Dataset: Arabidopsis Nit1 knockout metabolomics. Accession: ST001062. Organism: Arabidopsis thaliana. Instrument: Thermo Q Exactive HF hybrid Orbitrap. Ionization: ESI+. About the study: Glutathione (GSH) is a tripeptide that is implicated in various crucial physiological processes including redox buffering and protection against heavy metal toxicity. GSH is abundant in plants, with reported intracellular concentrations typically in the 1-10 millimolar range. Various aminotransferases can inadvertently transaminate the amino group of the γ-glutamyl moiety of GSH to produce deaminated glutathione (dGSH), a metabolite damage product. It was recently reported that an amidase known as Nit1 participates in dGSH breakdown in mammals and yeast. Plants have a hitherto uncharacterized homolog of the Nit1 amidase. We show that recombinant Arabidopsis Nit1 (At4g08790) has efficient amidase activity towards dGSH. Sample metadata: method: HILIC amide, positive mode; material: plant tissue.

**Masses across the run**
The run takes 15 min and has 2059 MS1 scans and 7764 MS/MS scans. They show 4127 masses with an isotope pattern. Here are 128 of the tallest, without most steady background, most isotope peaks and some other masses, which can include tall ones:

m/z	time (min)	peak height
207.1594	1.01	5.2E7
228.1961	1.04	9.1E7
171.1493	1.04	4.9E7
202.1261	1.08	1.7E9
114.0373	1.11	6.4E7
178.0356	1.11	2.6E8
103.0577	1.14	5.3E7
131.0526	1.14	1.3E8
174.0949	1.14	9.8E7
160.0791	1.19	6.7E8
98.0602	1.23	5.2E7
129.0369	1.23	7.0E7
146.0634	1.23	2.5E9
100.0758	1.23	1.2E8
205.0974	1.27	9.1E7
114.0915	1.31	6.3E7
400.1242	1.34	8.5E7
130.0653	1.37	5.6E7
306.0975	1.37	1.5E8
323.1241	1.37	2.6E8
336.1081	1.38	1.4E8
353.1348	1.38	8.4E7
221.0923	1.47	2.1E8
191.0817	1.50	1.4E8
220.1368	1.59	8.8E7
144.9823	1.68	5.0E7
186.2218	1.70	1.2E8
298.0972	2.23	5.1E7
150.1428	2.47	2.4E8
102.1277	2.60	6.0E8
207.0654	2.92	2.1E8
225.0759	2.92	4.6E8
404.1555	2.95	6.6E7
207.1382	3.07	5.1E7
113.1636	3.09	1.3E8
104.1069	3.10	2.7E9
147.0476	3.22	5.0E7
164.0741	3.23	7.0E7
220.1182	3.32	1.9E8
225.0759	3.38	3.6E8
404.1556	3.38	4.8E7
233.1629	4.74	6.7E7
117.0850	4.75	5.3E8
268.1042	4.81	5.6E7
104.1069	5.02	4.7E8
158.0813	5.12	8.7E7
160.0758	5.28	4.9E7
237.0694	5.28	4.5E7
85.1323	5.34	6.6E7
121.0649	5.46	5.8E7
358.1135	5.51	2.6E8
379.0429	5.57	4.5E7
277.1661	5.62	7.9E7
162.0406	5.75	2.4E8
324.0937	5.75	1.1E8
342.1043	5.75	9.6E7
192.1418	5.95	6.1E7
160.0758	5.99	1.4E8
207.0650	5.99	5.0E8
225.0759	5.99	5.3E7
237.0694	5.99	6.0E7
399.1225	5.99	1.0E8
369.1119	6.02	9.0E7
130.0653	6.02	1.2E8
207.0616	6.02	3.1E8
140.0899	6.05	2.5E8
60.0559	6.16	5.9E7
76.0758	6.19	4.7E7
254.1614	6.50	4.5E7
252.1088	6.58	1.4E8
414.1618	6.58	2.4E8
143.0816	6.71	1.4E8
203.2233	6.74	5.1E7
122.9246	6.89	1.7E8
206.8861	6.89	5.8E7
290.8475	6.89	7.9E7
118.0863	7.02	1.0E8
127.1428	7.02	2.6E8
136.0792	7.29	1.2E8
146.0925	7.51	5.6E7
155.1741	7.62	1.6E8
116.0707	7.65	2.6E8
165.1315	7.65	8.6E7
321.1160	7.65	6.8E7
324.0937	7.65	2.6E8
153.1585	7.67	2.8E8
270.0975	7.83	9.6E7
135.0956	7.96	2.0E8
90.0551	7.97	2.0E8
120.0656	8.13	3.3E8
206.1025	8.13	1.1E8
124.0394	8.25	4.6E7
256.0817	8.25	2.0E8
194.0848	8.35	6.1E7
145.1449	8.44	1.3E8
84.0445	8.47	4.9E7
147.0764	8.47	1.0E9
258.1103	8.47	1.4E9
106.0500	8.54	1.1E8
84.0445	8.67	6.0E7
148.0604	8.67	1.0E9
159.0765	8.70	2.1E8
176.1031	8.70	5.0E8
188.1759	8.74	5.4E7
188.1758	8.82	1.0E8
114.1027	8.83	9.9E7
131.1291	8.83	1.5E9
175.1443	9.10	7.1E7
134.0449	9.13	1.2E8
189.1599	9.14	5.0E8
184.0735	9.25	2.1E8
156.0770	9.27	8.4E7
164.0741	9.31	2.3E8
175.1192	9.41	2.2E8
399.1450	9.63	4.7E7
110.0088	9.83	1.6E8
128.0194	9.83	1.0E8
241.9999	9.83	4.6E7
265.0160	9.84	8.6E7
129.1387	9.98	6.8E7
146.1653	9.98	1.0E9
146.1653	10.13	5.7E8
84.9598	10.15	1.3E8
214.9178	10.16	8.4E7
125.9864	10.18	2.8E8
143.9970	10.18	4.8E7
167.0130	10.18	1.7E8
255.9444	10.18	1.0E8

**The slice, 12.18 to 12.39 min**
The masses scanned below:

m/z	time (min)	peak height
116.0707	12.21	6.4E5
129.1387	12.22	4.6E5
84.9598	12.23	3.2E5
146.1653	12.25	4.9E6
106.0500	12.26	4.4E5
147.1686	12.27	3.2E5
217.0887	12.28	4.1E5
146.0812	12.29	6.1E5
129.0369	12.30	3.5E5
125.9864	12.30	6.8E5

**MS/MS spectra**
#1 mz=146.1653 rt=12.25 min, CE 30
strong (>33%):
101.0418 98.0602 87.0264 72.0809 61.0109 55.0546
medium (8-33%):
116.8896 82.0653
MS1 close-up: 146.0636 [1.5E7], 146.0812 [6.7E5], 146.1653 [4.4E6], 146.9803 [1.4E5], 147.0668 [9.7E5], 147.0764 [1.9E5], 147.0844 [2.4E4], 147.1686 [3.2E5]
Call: [M+H]+ of C7H19N3; a weak lead is spermidine, NCCCCNCCCN or something close to it. The spectrum may be mixed.

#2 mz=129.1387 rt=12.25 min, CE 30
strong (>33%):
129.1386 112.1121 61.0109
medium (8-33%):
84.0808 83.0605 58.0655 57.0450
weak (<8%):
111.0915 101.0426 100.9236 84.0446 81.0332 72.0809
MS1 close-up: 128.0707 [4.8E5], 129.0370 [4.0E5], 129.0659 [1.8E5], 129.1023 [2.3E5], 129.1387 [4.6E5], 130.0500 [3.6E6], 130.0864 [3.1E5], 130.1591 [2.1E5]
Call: C7H17N2+; most likely C7H16N2 as [M+H]+. No structure assigned. A better scan would help confirm this. The spectrum may be mixed.
Fragment ions:
  57.0450: C2H5N2+
  58.0655: C3H8N+
  72.0809: C4H10N+
  84.0808: C5H10N+
  112.1121: C7H14N+
  129.1386: precursor

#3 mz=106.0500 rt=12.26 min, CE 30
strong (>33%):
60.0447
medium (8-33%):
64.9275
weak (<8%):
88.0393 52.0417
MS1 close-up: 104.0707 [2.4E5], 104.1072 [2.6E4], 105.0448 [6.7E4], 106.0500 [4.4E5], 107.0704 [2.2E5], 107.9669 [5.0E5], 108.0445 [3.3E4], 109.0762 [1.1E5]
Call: [M+H]+ of C3H7NO3; best candidate, uncertain: SERINE, NC(CO)C(=O)O.
Candidates for C3H7NO3 [M+H]+, with the chance of each:
  0.62 SERINE, NC(CO)C(=O)O
  0.38 none of these
Fragment ions:
  60.0447: C2H6NO+
  88.0393: C3H6NO2+

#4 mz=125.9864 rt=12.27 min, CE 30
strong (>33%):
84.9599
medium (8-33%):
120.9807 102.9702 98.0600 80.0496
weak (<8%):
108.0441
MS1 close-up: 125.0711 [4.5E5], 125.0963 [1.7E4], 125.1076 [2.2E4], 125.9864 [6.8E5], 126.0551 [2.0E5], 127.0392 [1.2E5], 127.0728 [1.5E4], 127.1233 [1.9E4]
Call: Probably not a sample metabolite as such: calcium adduct ion, CaC3H4NO2+.

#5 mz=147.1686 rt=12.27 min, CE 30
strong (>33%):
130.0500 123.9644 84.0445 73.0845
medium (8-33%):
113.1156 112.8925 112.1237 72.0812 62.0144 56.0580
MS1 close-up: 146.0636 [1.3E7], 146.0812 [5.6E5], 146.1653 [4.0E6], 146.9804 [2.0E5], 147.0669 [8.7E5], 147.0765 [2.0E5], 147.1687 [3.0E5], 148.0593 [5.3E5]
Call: Composition C7H20N3+; not identified further. What was isolated is the M+1 isotope of that ion. The spectrum may be mixed.

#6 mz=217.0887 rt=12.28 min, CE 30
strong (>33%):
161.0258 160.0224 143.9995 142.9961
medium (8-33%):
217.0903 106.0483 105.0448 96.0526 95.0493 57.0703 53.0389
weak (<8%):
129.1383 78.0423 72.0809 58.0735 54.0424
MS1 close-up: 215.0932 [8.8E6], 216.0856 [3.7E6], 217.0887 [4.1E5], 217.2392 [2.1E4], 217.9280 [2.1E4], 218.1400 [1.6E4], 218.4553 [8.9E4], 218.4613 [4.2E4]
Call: Probably not a sample metabolite as such: magnesium adduct ion, MgC4H16N3O4Na+.

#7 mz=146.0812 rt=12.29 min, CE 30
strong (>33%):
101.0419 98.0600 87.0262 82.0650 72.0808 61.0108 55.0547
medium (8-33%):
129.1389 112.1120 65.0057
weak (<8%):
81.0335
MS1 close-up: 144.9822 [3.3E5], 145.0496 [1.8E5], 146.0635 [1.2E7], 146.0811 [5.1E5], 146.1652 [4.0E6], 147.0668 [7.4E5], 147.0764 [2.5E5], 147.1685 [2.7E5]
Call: C6H12NO3+; most likely C6H11NO3 as [M+H]+. No structure assigned. Class: Carboxylic acids and derivatives. The spectrum may be mixed.
Candidates for C6H11NO3 [M+H]+, with the chance of each:
  0.07 2-formamido-3-methylbutanoic acid, CC(C)C(NC=O)C(=O)O
  0.05 3-amino-4-methyl-2-oxopentanoic acid, CC(C)C(N)C(=O)C(=O)O
  0.04 N-Isobutyrylglycine, CC(C)C(=O)NCC(=O)O
  0.84 none of these
Fragment ions:
  55.0547: C4H7+
  72.0808: C4H10N+
  81.0335: C5H5O+
  82.0650: C5H8N+
  98.0600: C5H8NO+

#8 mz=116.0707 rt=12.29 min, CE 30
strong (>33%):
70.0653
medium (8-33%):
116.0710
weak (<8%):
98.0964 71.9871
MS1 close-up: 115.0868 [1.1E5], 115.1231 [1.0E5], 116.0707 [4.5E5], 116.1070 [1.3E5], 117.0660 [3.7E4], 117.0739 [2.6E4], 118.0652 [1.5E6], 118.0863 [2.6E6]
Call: C5H10NO2+; most likely C5H9NO2 as [M+H]+. No structure assigned.
Candidates for C5H9NO2 [M+H]+, with the chance of each:
  0.36 Proline, O=C(O)C1CCCN1
  0.64 none of these
Fragment ions:
  70.0653: C4H8N+
  116.0710: precursor

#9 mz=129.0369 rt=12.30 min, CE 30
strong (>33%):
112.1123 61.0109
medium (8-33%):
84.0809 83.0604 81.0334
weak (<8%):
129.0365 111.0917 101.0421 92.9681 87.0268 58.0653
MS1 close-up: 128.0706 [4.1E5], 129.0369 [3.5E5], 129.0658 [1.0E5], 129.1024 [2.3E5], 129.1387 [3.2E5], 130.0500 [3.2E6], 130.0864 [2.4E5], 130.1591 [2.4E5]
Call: Small ions: 83.0604 C4H7N2+, 81.0334 C5H5O+. The spectrum may be mixed.

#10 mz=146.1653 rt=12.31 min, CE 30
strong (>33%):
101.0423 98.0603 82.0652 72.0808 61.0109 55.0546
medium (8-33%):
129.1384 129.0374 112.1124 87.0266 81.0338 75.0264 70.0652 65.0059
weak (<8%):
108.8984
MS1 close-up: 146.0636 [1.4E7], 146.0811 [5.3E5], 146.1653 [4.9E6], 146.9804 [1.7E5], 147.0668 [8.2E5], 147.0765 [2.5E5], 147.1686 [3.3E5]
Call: [M+H]+ of C7H19N3; best candidate, uncertain: spermidine, NCCCCNCCCN. Much of the strong signal is not assigned to this ion. The spectrum may be mixed.

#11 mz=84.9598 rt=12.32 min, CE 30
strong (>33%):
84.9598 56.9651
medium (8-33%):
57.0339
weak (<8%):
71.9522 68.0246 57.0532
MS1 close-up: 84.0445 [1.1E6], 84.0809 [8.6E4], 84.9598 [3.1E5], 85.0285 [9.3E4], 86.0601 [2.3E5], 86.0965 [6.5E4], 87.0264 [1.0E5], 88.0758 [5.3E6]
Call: Likely inorganic or metal-containing ion.

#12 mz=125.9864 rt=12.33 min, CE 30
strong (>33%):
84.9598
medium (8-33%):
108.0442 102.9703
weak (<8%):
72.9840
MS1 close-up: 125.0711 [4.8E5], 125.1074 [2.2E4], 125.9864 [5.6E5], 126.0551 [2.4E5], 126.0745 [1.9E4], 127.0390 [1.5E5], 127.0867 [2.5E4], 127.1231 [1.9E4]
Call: Probably not a sample metabolite as such: calcium adduct ion, CaC3H4NO2+.

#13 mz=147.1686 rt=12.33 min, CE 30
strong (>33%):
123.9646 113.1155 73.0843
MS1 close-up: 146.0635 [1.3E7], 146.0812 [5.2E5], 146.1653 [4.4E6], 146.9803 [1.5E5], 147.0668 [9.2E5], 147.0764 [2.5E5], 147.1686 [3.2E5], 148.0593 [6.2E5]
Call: Composition C7H20N3+; not identified further. What was isolated is the M+1 isotope of that ion. The spectrum may be mixed.

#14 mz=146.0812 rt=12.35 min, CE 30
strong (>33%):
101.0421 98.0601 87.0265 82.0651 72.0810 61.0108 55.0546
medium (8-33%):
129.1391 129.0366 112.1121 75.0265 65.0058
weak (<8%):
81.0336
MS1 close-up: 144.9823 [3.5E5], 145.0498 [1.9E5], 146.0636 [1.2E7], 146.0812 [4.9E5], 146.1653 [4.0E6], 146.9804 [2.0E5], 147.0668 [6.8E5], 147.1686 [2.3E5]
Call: C6H12NO3+; most likely C6H11NO3 as [M+H]+. No structure assigned. Class: Carboxylic acids and derivatives. The spectrum may be mixed.
Candidates for C6H11NO3 [M+H]+, with the chance of each:
  0.07 2-formamido-3-methylbutanoic acid, CC(C)C(NC=O)C(=O)O
  0.05 3-amino-4-methyl-2-oxopentanoic acid, CC(C)C(N)C(=O)C(=O)O
  0.04 N-Isobutyrylglycine, CC(C)C(=O)NCC(=O)O
  0.84 none of these
Fragment ions:
  55.0546: C4H7+
  72.0810: C4H10N+
  81.0336: C5H5O+
  82.0651: C5H8N+
  98.0601: C5H8NO+

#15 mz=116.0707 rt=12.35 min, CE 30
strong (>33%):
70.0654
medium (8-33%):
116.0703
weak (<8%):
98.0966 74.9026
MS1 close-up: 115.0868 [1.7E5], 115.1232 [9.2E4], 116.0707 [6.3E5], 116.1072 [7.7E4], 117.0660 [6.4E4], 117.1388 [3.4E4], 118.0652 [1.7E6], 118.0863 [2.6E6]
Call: C5H10NO2+; most likely C5H9NO2 as [M+H]+. No structure assigned.
Candidates for C5H9NO2 [M+H]+, with the chance of each:
  0.36 Proline, O=C(O)C1CCCN1
  0.64 none of these
Fragment ions:
  70.0654: C4H8N+
  116.0703: precursor

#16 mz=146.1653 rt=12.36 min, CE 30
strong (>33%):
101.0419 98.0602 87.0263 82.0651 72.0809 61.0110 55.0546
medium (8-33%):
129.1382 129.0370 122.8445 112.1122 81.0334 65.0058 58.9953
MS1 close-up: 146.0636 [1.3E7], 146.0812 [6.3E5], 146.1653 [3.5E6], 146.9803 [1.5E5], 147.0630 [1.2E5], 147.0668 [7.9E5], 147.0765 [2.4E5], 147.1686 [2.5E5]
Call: [M+H]+ of C7H19N3; best candidate, uncertain: spermidine, NCCCCNCCCN. Much of the strong signal is not assigned to this ion. The spectrum may be mixed.

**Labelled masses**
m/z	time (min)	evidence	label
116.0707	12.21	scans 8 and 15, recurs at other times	probably C5H9NO2 [M+H]+ (perhaps background, or a peak's tail)
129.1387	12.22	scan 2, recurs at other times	probably C7H16N2 [M+H]+ (the spectrum may be mixed) (perhaps background, or a peak's tail)
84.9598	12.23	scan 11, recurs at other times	probably an inorganic or metal-containing ion (perhaps background, or a peak's tail)
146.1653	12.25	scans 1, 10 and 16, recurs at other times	tentatively spermidine or an isomer, C7H19N3 [M+H]+ (the spectrum may be mixed) (perhaps background, or a peak's tail)
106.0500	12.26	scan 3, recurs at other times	tentatively SERINE, C3H7NO3 [M+H]+ (perhaps background, or a peak's tail)
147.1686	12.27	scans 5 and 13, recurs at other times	perhaps an isotope peak of C7H20N3+ (perhaps background, or a peak's tail)
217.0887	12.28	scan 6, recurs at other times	probably a magnesium adduct ion (perhaps background, or a peak's tail)
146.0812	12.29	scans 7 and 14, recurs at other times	probably C6H11NO3 [M+H]+ (the spectrum may be mixed) (perhaps background, or a peak's tail)
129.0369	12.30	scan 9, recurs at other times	unlabelled (perhaps background, or a peak's tail)
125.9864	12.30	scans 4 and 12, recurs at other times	probably a calcium adduct ion (perhaps background, or a peak's tail)